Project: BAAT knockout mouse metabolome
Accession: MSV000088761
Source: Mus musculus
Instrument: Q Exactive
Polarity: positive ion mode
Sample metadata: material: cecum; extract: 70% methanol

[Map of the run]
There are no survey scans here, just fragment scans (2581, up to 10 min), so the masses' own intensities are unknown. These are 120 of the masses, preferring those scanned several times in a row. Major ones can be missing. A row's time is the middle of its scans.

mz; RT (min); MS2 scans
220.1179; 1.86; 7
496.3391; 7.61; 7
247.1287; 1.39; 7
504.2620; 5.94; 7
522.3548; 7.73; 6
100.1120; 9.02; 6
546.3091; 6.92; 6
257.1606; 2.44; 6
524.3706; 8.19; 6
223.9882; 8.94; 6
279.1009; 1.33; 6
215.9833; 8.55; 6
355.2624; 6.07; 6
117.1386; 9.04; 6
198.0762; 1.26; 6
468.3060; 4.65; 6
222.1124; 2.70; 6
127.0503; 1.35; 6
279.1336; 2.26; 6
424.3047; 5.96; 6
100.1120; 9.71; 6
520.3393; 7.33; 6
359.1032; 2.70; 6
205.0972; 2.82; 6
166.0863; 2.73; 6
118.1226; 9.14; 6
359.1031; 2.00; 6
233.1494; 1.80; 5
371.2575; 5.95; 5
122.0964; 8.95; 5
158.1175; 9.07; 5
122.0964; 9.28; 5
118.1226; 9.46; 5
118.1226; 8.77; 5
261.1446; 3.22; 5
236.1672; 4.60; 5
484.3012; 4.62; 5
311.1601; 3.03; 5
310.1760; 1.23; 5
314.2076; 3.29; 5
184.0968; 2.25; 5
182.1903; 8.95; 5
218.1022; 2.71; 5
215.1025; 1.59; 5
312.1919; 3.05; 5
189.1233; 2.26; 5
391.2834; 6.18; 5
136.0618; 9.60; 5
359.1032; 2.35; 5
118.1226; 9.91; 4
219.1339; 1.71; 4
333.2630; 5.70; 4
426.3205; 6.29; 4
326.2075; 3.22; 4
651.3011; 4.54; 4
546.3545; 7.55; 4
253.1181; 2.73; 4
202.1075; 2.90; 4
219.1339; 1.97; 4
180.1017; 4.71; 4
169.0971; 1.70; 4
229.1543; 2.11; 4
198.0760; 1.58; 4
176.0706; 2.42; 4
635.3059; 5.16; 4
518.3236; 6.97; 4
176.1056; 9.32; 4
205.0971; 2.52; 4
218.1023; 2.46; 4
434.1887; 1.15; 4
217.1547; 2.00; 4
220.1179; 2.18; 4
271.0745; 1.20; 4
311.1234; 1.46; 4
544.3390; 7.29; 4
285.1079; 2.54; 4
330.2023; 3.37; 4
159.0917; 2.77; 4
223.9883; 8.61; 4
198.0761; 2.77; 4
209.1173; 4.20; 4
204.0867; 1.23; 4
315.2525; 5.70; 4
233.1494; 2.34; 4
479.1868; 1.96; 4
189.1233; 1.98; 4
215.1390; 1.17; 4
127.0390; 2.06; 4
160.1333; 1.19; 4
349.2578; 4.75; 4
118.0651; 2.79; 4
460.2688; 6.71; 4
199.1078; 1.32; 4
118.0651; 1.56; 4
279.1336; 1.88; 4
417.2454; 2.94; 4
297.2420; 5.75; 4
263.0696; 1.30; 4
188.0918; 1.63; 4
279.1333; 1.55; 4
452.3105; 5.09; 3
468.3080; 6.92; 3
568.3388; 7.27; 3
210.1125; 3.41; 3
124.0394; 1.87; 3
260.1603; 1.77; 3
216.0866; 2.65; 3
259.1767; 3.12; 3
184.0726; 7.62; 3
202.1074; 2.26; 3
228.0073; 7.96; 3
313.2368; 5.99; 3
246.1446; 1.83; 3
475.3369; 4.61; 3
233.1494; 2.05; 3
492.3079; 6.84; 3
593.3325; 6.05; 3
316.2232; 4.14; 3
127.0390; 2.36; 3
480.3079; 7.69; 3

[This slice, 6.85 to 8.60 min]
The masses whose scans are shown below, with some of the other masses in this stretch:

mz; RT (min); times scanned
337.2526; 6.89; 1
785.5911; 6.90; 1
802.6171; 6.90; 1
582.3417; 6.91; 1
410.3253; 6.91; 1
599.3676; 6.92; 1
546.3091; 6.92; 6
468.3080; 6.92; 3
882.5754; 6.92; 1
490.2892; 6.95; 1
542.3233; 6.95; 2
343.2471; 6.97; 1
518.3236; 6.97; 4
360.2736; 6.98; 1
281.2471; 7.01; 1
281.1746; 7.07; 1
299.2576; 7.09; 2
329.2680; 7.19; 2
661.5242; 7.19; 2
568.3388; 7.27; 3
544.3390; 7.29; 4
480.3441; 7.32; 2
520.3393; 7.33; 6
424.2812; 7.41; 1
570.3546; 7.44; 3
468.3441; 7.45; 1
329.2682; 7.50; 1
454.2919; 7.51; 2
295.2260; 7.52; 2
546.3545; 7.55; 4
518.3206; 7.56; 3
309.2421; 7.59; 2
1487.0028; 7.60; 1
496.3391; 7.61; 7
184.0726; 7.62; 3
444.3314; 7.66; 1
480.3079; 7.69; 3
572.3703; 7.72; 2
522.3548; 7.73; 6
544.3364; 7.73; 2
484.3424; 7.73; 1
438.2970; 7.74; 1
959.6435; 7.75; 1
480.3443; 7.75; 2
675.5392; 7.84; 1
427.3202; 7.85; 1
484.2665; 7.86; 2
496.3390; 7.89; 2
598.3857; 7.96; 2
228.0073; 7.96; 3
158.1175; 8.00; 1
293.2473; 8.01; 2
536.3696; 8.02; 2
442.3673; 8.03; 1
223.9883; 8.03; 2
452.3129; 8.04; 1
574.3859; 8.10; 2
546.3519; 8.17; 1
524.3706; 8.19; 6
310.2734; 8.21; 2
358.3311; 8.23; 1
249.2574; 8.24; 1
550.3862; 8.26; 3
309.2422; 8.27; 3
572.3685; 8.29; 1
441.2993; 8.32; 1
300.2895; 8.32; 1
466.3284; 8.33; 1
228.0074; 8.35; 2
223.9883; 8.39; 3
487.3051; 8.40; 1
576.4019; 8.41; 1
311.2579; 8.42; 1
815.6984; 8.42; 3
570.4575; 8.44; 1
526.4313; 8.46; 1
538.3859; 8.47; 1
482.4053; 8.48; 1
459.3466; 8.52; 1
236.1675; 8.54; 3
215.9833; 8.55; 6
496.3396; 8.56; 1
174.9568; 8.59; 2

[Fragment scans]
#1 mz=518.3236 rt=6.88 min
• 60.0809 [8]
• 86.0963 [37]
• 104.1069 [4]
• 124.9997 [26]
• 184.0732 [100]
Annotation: Lipid: LPC 18:3 (C26H48NO7P, [M+H]+).
Annotated peaks: 60.0809 = C3H10N+ | 86.0963 = C5H12N+ | 104.1069 = C5H14NO+ | 124.9997 = C2H6O4P+ | 184.0732 = C5H15NO4P+

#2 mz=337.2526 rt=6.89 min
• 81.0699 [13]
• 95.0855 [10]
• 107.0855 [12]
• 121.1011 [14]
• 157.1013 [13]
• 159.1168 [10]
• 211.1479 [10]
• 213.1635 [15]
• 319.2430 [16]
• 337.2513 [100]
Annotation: Composition C24H33O+; not identified further. Confidence 0.99.
Annotated peaks: 81.0699 = C6H9+ | 95.0855 = C7H11+ | 107.0855 = C8H11+ | 121.1011 = C9H13+ | 157.1013 = C12H13+ loss of C12H20O | 159.1168 = C12H15+ loss of C12H18O | 211.1479 = C16H19+ loss of C8H14O | 213.1635 = C16H21+ loss of C8H12O | 319.2430 = C24H31+ loss of H2O | 337.2513 = precursor

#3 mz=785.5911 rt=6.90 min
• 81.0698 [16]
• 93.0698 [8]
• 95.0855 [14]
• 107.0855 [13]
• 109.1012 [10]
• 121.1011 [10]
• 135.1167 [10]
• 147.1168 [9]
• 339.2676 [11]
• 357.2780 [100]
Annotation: Composition C48H81O8+; not identified further. Confidence 1.00. Class: Steroids and steroid derivatives.
Annotated peaks: 81.0698 = C6H9+ | 93.0698 = C7H9+ | 95.0855 = C7H11+ | 107.0855 = C8H11+ | 109.1012 = C8H13+ | 121.1011 = C9H13+ | 135.1167 = C10H15+ | 147.1168 = C11H15+ | 339.2676 = C24H35O+ | 357.2780 = C24H37O2+

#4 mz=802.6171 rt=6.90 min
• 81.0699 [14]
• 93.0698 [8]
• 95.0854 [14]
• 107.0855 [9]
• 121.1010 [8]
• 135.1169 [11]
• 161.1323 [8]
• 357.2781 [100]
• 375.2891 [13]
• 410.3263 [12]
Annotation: Composition C48H84NO8+; not identified further. This ion alone may not settle the call. Confidence 0.97.
Annotated peaks: 81.0699 = C6H9+ | 93.0698 = C7H9+ | 95.0854 = C7H11+ | 107.0855 = C8H11+ | 121.1010 = C9H13+ | 135.1169 = C10H15+ | 161.1323 = C12H17+ | 357.2781 = C24H37O2+ | 375.2891 = C24H39O3+ | 410.3263 = C24H44NO4+

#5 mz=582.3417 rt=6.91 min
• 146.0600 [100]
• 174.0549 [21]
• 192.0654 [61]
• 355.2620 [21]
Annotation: Likely formula C34H47NO7 ([M+H]+, ion C34H48NO7+). Confidence 0.98.
Ranked candidates for C34H47NO7 [M+H]+: CC(CCC(=O)O)C1CCC2C3C(O)CC4CC(OC(=O)CC5C(=O)Nc6ccccc65)CCC4(C)C3CC(O)C12C (in silico) (17%) | other (83%)
Annotated peaks: 146.0600 = C9H8NO+ | 174.0549 = C10H8NO2+ | 192.0654 = C10H10NO3+ | 355.2620 = C24H35O2+

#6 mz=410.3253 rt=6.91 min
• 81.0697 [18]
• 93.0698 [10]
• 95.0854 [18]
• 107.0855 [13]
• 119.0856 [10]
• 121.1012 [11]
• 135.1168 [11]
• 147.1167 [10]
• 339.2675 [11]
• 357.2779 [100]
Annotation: C24H40O4, [M+NH4]+: ChenoDeoxyCholic acid or an isomer (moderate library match). CC(CCC(=O)O)C1CCC2C3C(O)CC4CC(O)CCC4(C)C3CCC12C Could also be Deoxycholic acid (CC(CCC(=O)O)C1CCC2C3CCC4CC(O)CCC4(C)C3CC(O)C12C). Belongs to Steroids and steroid derivatives.
Annotated peaks: 81.0697 = C6H9+ | 93.0698 = C7H9+ | 95.0854 = C7H11+ | 107.0855 = C8H11+ | 119.0856 = C9H11+ | 121.1012 = C9H13+ | 135.1168 = C10H15+ | 147.1167 = C11H15+ | 339.2675 = C24H35O+ | 357.2779 = C24H37O2+ loss of 2 H2O + NH3

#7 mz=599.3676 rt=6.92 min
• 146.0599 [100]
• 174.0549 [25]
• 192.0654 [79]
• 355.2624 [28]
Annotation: Comes out with scan 5, and the two masses fit one molecule, C34H47NO7, as [M+H]+ there and [M+NH4]+ here. The ion is then C34H51N2O7+.
Ranked candidates for C34H47NO7 [M+NH4]+: CC(CCC(=O)O)C1CCC2C3C(O)CC4CC(OC(=O)CC5C(=O)Nc6ccccc65)CCC4(C)C3CC(O)C12C (in silico) (15%) | other (85%)
Annotated peaks: 146.0599 = C9H8NO+ | 174.0549 = C10H8NO2+ | 192.0654 = C10H10NO3+ | 355.2624 = C24H35O2+

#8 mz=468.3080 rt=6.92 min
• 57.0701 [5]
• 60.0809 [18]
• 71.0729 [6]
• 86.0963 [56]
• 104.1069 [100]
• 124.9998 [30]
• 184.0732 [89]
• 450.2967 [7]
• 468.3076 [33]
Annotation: Fragments are those of a lysophosphatidylcholine. Mass fits LPC 14:0, C22H46NO7P, as [M+H]+.
Annotated peaks: 57.0701 = C4H9+ | 60.0809 = C3H10N+ | 86.0963 = C5H12N+ | 104.1069 = C5H14NO+ | 124.9998 = C2H6O4P+ | 184.0732 = C5H15NO4P+ | 450.2967 = C22H45NO6P+ loss of H2O | 468.3076 = precursor

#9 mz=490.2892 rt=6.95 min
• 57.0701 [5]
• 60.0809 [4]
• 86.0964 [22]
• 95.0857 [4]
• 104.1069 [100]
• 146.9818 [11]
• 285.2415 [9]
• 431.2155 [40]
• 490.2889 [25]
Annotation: Comes out with scan 8, and together they fit one molecule, C22H46NO7P, as [M+H]+ there and [M+Na]+ here. Lipid LPC 14:0 (C22H46NO7P, [M+Na]+), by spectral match. Compound class: lysophosphatidylcholine.
Annotated peaks: 86.0964 = C5H12N+ | 104.1069 = C5H14NO+ | 146.9818 = C2H5NaO4P+ | 285.2415 = C17H33O3+ | 431.2155 = C19H37NaO7P+ loss of C3H9N | 490.2889 = precursor

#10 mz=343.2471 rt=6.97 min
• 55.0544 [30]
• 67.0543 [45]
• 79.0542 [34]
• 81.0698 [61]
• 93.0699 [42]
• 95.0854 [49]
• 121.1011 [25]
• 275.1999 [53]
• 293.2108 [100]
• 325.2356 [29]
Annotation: Composition C19H35O5+; not identified further. Confidence 1.00.
Annotated peaks: 55.0544 = C4H7+ | 67.0543 = C5H7+ | 79.0542 = C6H7+ | 81.0698 = C6H9+ | 93.0699 = C7H9+ | 95.0854 = C7H11+ | 121.1011 = C9H13+ | 275.1999 = C18H27O2+ | 293.2108 = C18H29O3+

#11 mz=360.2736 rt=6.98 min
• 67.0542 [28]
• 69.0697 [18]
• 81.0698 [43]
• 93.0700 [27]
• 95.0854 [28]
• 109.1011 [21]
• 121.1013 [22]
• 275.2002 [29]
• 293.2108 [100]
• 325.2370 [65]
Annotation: Likely formula C19H34O5 ([M+NH4]+, ion C19H38NO5+). Confidence 0.99.
Annotated peaks: 67.0542 = C5H7+ | 69.0697 = C5H9+ | 81.0698 = C6H9+ | 93.0700 = C7H9+ | 95.0854 = C7H11+ | 109.1011 = C8H13+ | 121.1013 = C9H13+ | 275.2002 = C18H27O2+ | 293.2108 = C18H29O3+ | 325.2370 = C19H33O4+ loss of H2O + NH3

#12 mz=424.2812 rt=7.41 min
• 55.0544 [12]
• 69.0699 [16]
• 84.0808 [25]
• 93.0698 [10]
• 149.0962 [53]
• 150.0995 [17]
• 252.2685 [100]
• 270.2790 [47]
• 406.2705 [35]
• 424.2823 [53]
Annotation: Likely formula C20H42NO6P ([M+H]+, ion C20H43NO6P+). Confidence 0.83. Class: Glycerophospholipids.
Annotated peaks: 55.0544 = C4H7+ | 69.0699 = C5H9+ | 84.0808 = C5H10N+ | 93.0698 = C7H9+ | 149.0962 = C10H13O+ | 252.2685 = C17H34N+ loss of C3H9O6P | 270.2790 = C17H36NO+ loss of C3H7O5P | 406.2705 = C20H41NO5P+ loss of H2O | 424.2823 = precursor

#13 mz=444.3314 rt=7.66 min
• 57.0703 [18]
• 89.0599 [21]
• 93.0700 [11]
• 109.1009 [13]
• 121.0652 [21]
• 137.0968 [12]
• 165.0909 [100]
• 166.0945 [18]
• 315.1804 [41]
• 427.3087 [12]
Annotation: Composition C24H46NO6+; not identified further. Confidence 0.99.
Annotated peaks: 57.0703 = C4H9+ | 93.0700 = C7H9+ | 109.1009 = C8H13+ | 121.0652 = C8H9O+ | 137.0968 = C9H13O+ | 165.0909 = C10H13O2+ | 315.1804 = C16H27O6+ loss of C8H19N

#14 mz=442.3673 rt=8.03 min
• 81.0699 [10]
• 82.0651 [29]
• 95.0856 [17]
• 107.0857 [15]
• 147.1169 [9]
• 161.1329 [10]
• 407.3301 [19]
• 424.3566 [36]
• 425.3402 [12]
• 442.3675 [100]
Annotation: Composition C29H48NO2+; not identified further. Confidence 1.00.
Annotated peaks: 81.0699 = C6H9+ | 82.0651 = C5H8N+ | 95.0856 = C7H11+ | 107.0857 = C8H11+ | 147.1169 = C11H15+ | 161.1329 = C12H17+ | 407.3301 = C29H43O+ loss of H2O + NH3 | 424.3566 = C29H46NO+ loss of H2O | 425.3402 = C29H45O2+ loss of NH3 | 442.3675 = precursor

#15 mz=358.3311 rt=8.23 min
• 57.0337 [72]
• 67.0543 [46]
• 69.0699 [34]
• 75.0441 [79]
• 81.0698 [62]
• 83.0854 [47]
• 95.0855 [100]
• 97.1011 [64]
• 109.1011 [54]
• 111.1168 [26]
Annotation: Likely formula C21H40O3 ([M+NH4]+, ion C21H44NO3+). Confidence 0.92.
Annotated peaks: 57.0337 = C3H5O+ | 67.0543 = C5H7+ | 69.0699 = C5H9+ | 75.0441 = C3H7O2+ | 81.0698 = C6H9+ | 83.0854 = C6H11+ | 95.0855 = C7H11+ | 97.1011 = C7H13+ | 109.1011 = C8H13+ | 111.1168 = C8H15+

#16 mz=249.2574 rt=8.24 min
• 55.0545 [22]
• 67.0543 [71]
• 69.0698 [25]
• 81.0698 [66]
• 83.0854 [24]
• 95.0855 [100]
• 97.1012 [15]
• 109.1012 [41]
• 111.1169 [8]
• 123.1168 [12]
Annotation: Composition C18H33+; not identified further. Confidence 1.00.
Annotated peaks: 55.0545 = C4H7+ loss of C14H26 | 67.0543 = C5H7+ loss of C13H26 | 69.0698 = C5H9+ loss of C13H24 | 81.0698 = C6H9+ loss of C12H24 | 83.0854 = C6H11+ loss of C12H22 | 95.0855 = C7H11+ loss of C11H22 | 97.1012 = C7H13+ loss of C11H20 | 109.1012 = C8H13+ loss of C10H20 | 111.1169 = C8H15+ loss of C10H18 | 123.1168 = C9H15+ loss of C9H18

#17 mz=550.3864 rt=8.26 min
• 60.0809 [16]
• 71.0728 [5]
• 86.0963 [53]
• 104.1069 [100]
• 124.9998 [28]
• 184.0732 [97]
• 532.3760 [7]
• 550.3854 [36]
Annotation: [M+H]+ of LPC 20:1, C28H56NO7P (rule-based lipid annotation).
Annotated peaks: 60.0809 = C3H10N+ | 86.0963 = C5H12N+ | 104.1069 = C5H14NO+ | 124.9998 = C2H6O4P+ | 184.0732 = C5H15NO4P+ | 532.3760 = C28H55NO6P+ loss of H2O | 550.3854 = precursor

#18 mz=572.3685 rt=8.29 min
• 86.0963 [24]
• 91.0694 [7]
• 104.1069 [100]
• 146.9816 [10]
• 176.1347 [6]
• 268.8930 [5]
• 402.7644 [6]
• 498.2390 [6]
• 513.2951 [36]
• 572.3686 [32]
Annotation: Elutes with scan 17, and the two masses fit one molecule, C28H56NO7P, as [M+H]+ there and [M+Na]+ here. That would make the ion C28H56NNaO7P+.
Annotated peaks: 86.0963 = C5H12N+ | 104.1069 = C5H14NO+ | 146.9816 = C2H5NaO4P+ | 513.2951 = C25H47NaO7P+ loss of C3H9N | 572.3686 = precursor

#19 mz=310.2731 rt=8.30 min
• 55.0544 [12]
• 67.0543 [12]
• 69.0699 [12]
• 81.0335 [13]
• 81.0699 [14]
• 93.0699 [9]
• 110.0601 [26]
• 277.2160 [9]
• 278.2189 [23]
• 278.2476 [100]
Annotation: Best ion formula, uncertain: C19H36NO2+. Confidence 0.75.
Annotated peaks: 55.0544 = C4H7+ | 67.0543 = C5H7+ | 69.0699 = C5H9+ | 81.0335 = C5H5O+ | 81.0699 = C6H9+ | 93.0699 = C7H9+ | 110.0601 = C6H8NO+ | 278.2476 = C18H32NO+ loss of CH4O

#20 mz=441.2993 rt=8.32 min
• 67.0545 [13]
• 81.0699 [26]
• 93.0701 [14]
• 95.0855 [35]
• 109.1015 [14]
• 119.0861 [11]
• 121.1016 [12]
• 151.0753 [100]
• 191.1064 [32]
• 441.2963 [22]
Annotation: Best ion formula, uncertain: C28H41O4+. Confidence 0.69. Class: Prenol lipids.
Ranked candidates for C28H40O4 [M+H]+: 13'-carboxy-gamma-tocotrienol, CC(=CCCC(C)=CCCC1(C)CCc2cc(O)c(C)c(C)c2O1)CCC=C(C)C(=O)O (33%) | CC(=CCCC1(C)CCc2cc(O)cc(C)c2O1)CCC=C(C)CC(C)C=C(C)C(=O)O (5%) | CC(=CCCC(C)=CCCC1(C)CCc2c(C)c(O)cc(C)c2O1)CCC=C(C)C(=O)O (3%) | other (59%)
Annotated peaks: 67.0545 = C5H7+ | 81.0699 = C6H9+ | 93.0701 = C7H9+ | 95.0855 = C7H11+ | 109.1015 = C8H13+ | 119.0861 = C9H11+ | 121.1016 = C9H13+ | 151.0753 = C9H11O2+ | 191.1064 = C12H15O2+ | 441.2963 = precursor

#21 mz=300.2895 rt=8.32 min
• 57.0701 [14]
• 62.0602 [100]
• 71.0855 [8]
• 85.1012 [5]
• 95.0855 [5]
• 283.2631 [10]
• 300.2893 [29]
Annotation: [M+H]+ of Palmitoylethanolamide (C18H37NO2); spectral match. C(CCCCC)CCCCCCCCCC(=O)NCCO Branching and double-bond position are not determined by this spectrum. Belongs to Carboximidic acids and derivatives.
Annotated peaks: 57.0701 = C4H9+ | 62.0602 = C2H8NO+ | 71.0855 = C5H11+ | 85.1012 = C6H13+ | 95.0855 = C7H11+ | 283.2631 = C18H35O2+ loss of NH3 | 300.2893 = precursor

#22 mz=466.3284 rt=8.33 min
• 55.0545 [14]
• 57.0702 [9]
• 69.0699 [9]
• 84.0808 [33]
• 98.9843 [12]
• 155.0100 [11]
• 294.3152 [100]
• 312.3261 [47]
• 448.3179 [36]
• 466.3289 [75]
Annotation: Likely formula C23H48NO6P ([M+H]+, ion C23H49NO6P+). Confidence 0.97. Class: Glycerophospholipids.
Annotated peaks: 55.0545 = C4H7+ | 57.0702 = C4H9+ | 69.0699 = C5H9+ | 84.0808 = C5H10N+ | 98.9843 = H4O4P+ | 155.0100 = C3H8O5P+ | 294.3152 = C20H40N+ loss of C3H9O6P | 312.3261 = C20H42NO+ loss of C3H7O5P | 448.3179 = C23H47NO5P+ loss of H2O | 466.3289 = precursor

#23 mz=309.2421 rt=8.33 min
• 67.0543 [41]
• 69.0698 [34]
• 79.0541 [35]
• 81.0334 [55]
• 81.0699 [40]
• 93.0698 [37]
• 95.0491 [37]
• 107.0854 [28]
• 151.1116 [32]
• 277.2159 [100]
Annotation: Composition C19H33O3+; not identified further. Confidence 1.00. Class: Fatty Acyls.
Annotated peaks: 67.0543 = C5H7+ | 69.0698 = C5H9+ | 79.0541 = C6H7+ | 81.0334 = C5H5O+ | 81.0699 = C6H9+ | 93.0698 = C7H9+ | 95.0491 = C6H7O+ | 107.0854 = C8H11+ | 151.1116 = C10H15O+ loss of C9H18O2 | 277.2159 = C18H29O2+ loss of CH4O

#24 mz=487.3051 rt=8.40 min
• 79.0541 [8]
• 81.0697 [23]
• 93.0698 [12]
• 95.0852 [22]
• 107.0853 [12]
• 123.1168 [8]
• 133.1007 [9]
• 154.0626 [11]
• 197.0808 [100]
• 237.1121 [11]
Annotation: Composition C29H43O6+; not identified further. Confidence 0.99. Class: Prenol lipids.
Annotated peaks: 79.0541 = C6H7+ | 81.0697 = C6H9+ | 93.0698 = C7H9+ | 95.0852 = C7H11+ | 107.0853 = C8H11+ | 123.1168 = C9H15+ | 133.1007 = C10H13+ | 154.0626 = C8H10O3+• | 197.0808 = C10H13O4+ | 237.1121 = C13H17O4+

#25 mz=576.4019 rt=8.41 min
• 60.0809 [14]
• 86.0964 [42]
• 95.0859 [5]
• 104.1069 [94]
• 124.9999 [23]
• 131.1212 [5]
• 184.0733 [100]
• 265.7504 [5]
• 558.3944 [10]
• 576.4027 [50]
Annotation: [M+H]+ of LPC 22:2, C30H58NO7P (rule-based lipid annotation).
Annotated peaks: 60.0809 = C3H10N+ | 86.0964 = C5H12N+ | 95.0859 = C7H11+ | 104.1069 = C5H14NO+ | 124.9999 = C2H6O4P+ | 184.0733 = C5H15NO4P+ | 576.4027 = precursor

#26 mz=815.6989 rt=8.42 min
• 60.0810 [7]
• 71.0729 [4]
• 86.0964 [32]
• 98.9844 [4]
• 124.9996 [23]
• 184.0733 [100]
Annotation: Fragments are those of a sphingomyelin. Mass fits SM 42:1;O2, C47H95N2O6P, as [M+H]+.
Annotated peaks: 60.0810 = C3H10N+ | 86.0964 = C5H12N+ | 98.9844 = H4O4P+ | 124.9996 = C2H6O4P+ | 184.0733 = C5H15NO4P+

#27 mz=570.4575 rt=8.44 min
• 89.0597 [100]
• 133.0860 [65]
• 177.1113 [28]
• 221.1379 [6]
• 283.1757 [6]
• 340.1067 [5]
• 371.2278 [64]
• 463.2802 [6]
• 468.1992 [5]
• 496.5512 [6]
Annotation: Likely formula C29H60O9 ([M+NH4]+, ion C29H64NO9+). Confidence 0.94. Class: Organooxygen compounds.
Ranked candidates for C29H60O9 [M+NH4]+: CCCCCCCCCCCC(C)OCCOCCOCCOCCOCCOCCOCCOCCO (26%) | CCCCCCCCCCCCCOCCOCCOCCOCCOCCOCCOCCOCCO (14%) | CCCCCCCCCCC(CC)OCCOCCOCCOCCOCCOCCOCCOCCO (in silico) (4%) | CCCCCCC(CCCCCC)OCCOCCOCCOCCOCCOCCOCCOCCO (in silico) (3%) | other (53%)
Annotated peaks: 89.0597 = C4H9O2+ | 133.0860 = C6H13O3+ | 177.1113 = C8H17O4+ | 221.1379 = C10H21O5+ | 283.1757 = C12H27O7+ | 371.2278 = C16H35O9+ loss of C13H29N

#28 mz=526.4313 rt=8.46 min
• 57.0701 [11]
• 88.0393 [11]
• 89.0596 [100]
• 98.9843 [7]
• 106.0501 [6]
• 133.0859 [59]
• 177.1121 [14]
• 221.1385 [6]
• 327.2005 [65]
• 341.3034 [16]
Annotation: Likely formula C27H56O8 ([M+NH4]+, ion C27H60NO8+). Confidence 0.96. Class: Organooxygen compounds.
Ranked candidates for C27H56O8 [M+NH4]+: CCCCCCCCCCCCCOCCOCCOCCOCCOCCOCCOCCO (19%) | CCCCCCCCCCCC(C)OCCOCCOCCOCCOCCOCCOCCO (in silico) (10%) | other (71%)
Annotated peaks: 57.0701 = C4H9+ | 327.2005 = C14H31O8+ loss of C13H29N

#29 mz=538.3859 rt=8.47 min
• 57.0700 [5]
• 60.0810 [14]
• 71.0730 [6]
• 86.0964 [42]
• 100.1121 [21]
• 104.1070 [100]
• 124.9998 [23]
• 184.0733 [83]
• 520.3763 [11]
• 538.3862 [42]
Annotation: [M+H]+ of LPC 19:0, C27H56NO7P (rule-based lipid annotation).
Annotated peaks: 57.0700 = C4H9+ | 60.0810 = C3H10N+ | 86.0964 = C5H12N+ | 100.1121 = C6H14N+ | 104.1070 = C5H14NO+ | 124.9998 = C2H6O4P+ | 184.0733 = C5H15NO4P+ | 520.3763 = C27H55NO6P+ loss of H2O | 538.3862 = precursor

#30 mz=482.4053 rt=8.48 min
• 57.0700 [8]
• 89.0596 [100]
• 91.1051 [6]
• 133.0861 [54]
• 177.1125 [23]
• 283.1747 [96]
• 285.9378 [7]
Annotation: Likely formula C25H52O7 ([M+NH4]+, ion C25H56NO7+). Confidence 0.93.
Ranked candidates for C25H52O7 [M+NH4]+: CCCCCCCCCCCCCOCCOCCOCCOCCOCCOCCO (28%) | CCCCCCCCCCCC(C)OCCOCCOCCOCCOCCOCCO (in silico) (6%) | other (66%)
Annotated peaks: 57.0700 = C4H9+ | 283.1747 = C12H27O7+ loss of C13H29N

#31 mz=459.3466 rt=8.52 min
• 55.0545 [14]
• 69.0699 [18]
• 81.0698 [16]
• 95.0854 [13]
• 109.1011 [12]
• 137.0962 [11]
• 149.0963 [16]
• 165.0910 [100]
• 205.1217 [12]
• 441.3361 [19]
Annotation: Likely formula C29H46O4 ([M+H]+, ion C29H47O4+). Confidence 0.72. Class: Prenol lipids.
Ranked candidates for C29H46O4 [M+H]+: CC(=CCCC(C)CCCC(C)CCCC1(C)CCc2c(C)c(O)c(C)c(C)c2O1)C(=O)O (in silico) (14%) | Cc1c(C)c2c(c(C=O)c1O)CCC(C)(C(=O)CCC(C)CCCC(C)CCCC(C)C)O2 (10%) | other (76%)
Annotated peaks: 55.0545 = C4H7+ | 69.0699 = C5H9+ | 81.0698 = C6H9+ | 95.0854 = C7H11+ | 109.1011 = C8H13+ | 137.0962 = C9H13O+ | 149.0963 = C10H13O+ | 165.0910 = C10H13O2+ | 205.1217 = C13H17O2+ | 441.3361 = C29H45O3+ loss of H2O

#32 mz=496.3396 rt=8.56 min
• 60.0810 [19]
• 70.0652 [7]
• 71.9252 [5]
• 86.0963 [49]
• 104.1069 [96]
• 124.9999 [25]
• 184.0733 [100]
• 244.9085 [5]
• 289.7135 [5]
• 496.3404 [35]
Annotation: lysophosphatidylcholine; LPC 16:0; C24H50NO7P; [M+H]+.
Annotated peaks: 60.0810 = C3H10N+ | 70.0652 = C4H8N+ | 86.0963 = C5H12N+ | 104.1069 = C5H14NO+ | 124.9999 = C2H6O4P+ | 184.0733 = C5H15NO4P+ | 496.3404 = precursor

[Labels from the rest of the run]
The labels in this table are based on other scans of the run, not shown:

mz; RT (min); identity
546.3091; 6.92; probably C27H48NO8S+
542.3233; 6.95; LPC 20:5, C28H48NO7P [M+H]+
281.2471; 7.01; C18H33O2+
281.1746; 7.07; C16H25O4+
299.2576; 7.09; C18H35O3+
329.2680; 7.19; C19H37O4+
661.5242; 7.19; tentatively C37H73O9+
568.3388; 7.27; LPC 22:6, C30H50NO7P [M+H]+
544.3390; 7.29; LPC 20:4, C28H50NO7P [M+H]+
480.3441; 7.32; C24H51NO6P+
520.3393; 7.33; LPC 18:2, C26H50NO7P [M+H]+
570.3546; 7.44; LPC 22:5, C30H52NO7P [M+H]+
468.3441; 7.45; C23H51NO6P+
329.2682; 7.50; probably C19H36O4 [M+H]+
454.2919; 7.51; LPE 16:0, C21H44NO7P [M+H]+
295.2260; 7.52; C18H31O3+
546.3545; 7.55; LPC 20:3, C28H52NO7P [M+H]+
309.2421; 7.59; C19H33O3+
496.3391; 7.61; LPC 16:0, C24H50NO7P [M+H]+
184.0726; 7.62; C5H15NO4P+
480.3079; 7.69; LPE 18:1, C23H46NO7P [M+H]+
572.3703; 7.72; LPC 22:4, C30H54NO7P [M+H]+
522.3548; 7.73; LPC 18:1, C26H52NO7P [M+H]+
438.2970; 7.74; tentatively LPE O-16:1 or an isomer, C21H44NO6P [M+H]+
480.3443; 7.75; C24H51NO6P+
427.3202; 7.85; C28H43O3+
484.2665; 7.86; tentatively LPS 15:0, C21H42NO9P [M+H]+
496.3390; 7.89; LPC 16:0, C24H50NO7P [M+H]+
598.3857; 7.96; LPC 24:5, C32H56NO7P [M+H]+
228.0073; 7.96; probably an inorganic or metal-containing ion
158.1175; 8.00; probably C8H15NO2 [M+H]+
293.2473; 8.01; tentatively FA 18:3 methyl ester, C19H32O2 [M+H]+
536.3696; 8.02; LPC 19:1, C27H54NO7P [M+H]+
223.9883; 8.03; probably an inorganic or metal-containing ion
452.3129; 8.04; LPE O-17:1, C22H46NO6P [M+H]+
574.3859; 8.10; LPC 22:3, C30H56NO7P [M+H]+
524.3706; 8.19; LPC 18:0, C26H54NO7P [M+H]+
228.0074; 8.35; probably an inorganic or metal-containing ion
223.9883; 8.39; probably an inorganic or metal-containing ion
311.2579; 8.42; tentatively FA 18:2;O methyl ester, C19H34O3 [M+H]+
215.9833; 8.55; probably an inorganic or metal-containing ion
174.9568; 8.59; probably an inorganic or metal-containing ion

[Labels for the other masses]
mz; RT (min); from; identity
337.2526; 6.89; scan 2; C24H33O+
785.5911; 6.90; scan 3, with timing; probably [2M+H]+ of the molecule that gives 410.3253 (tentatively ChenoDeoxyCholic acid or an isomer)
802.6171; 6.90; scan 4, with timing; probably [2M+NH4]+ of the molecule that gives 410.3253 (tentatively ChenoDeoxyCholic acid or an isomer)
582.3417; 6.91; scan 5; probably C34H47NO7 [M+H]+
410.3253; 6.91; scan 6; tentatively ChenoDeoxyCholic acid or an isomer, C24H40O4 [M+NH4]+
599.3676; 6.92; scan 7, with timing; probably [M+NH4]+ of the molecule that gives 582.3417 (C34H47NO7)
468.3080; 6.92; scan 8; LPC 14:0, C22H46NO7P [M+H]+
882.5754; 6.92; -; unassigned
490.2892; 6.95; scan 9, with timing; probably [M+Na]+ of the molecule that gives 468.3080 (LPC 14:0)
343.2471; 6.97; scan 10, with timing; probably [M+H]+ of the molecule that gives 360.2736 (C19H34O5)
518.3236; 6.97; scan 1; LPC 18:3, C26H48NO7P [M+H]+
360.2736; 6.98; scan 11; probably C19H34O5 [M+NH4]+
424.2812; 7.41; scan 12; probably C20H42NO6P [M+H]+
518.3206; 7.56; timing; probably [M+Na]+ of the molecule that gives 496.3391 (LPC 16:0)
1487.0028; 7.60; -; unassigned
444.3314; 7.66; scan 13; C24H46NO6+
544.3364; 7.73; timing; probably [M+Na]+ of the molecule that gives 522.3548 (LPC 18:1)
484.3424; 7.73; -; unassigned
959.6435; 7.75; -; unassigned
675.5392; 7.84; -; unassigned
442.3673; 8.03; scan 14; C29H48NO2+
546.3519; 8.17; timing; probably [M+Na]+ of the molecule that gives 524.3706 (LPC 18:0)
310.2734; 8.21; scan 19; tentatively C19H36NO2+
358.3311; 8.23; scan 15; probably C21H40O3 [M+NH4]+
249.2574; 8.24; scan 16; C18H33+
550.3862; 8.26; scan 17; LPC 20:1, C28H56NO7P [M+H]+
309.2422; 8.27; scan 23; C19H33O3+
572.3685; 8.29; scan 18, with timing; probably [M+Na]+ of the molecule that gives 550.3862 (LPC 20:1)
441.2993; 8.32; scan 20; tentatively C28H41O4+
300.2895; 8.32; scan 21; putatively Palmitoylethanolamide or an isomer, C18H37NO2 [M+H]+
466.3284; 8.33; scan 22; probably C23H48NO6P [M+H]+
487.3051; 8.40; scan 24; C29H43O6+
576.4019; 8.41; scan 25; LPC 22:2, C30H58NO7P [M+H]+
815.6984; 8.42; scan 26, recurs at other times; SM 42:1;O2, C47H95N2O6P [M+H]+ (perhaps background, or a peak's tail)
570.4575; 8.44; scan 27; probably C29H60O9 [M+NH4]+
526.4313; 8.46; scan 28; probably C27H56O8 [M+NH4]+
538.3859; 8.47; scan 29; LPC 19:0, C27H56NO7P [M+H]+
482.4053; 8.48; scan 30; probably C25H52O7 [M+NH4]+
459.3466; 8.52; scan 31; probably C29H46O4 [M+H]+
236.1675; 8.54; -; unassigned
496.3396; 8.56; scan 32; LPC 16:0, C24H50NO7P [M+H]+

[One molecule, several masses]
- At 6.91 min, 2 masses probably come from one molecule, C34H47NO7: 582.3417 [M+H]+ and 599.3676 [M+NH4]+.
- At 6.91 min, 3 masses probably come from one molecule, tentatively ChenoDeoxyCholic acid or an isomer (C24H40O4): 410.3253 [M+NH4]+, 785.5911 [2M+H]+ and 802.6171 [2M+NH4]+.
- At 6.92 min, 2 masses probably come from one molecule, LPC 14:0 (C22H46NO7P): 468.3080 [M+H]+ and 490.2892 [M+Na]+.
- At 6.98 min, 2 masses probably come from one molecule, C19H34O5: 360.2736 [M+NH4]+ and 343.2471 [M+H]+.
- At 7.61 min, 2 masses probably come from one molecule, LPC 16:0 (C24H50NO7P): 496.3391 [M+H]+ and 518.3206 [M+Na]+.
- At 7.73 min, 2 masses probably come from one molecule, LPC 18:1 (C26H52NO7P): 522.3548 [M+H]+ and 544.3364 [M+Na]+.
- At 8.19 min, 2 masses probably come from one molecule, LPC 18:0 (C26H54NO7P): 524.3706 [M+H]+ and 546.3519 [M+Na]+.
- At 8.26 min, 2 masses probably come from one molecule, LPC 20:1 (C28H56NO7P): 550.3862 [M+H]+ and 572.3685 [M+Na]+.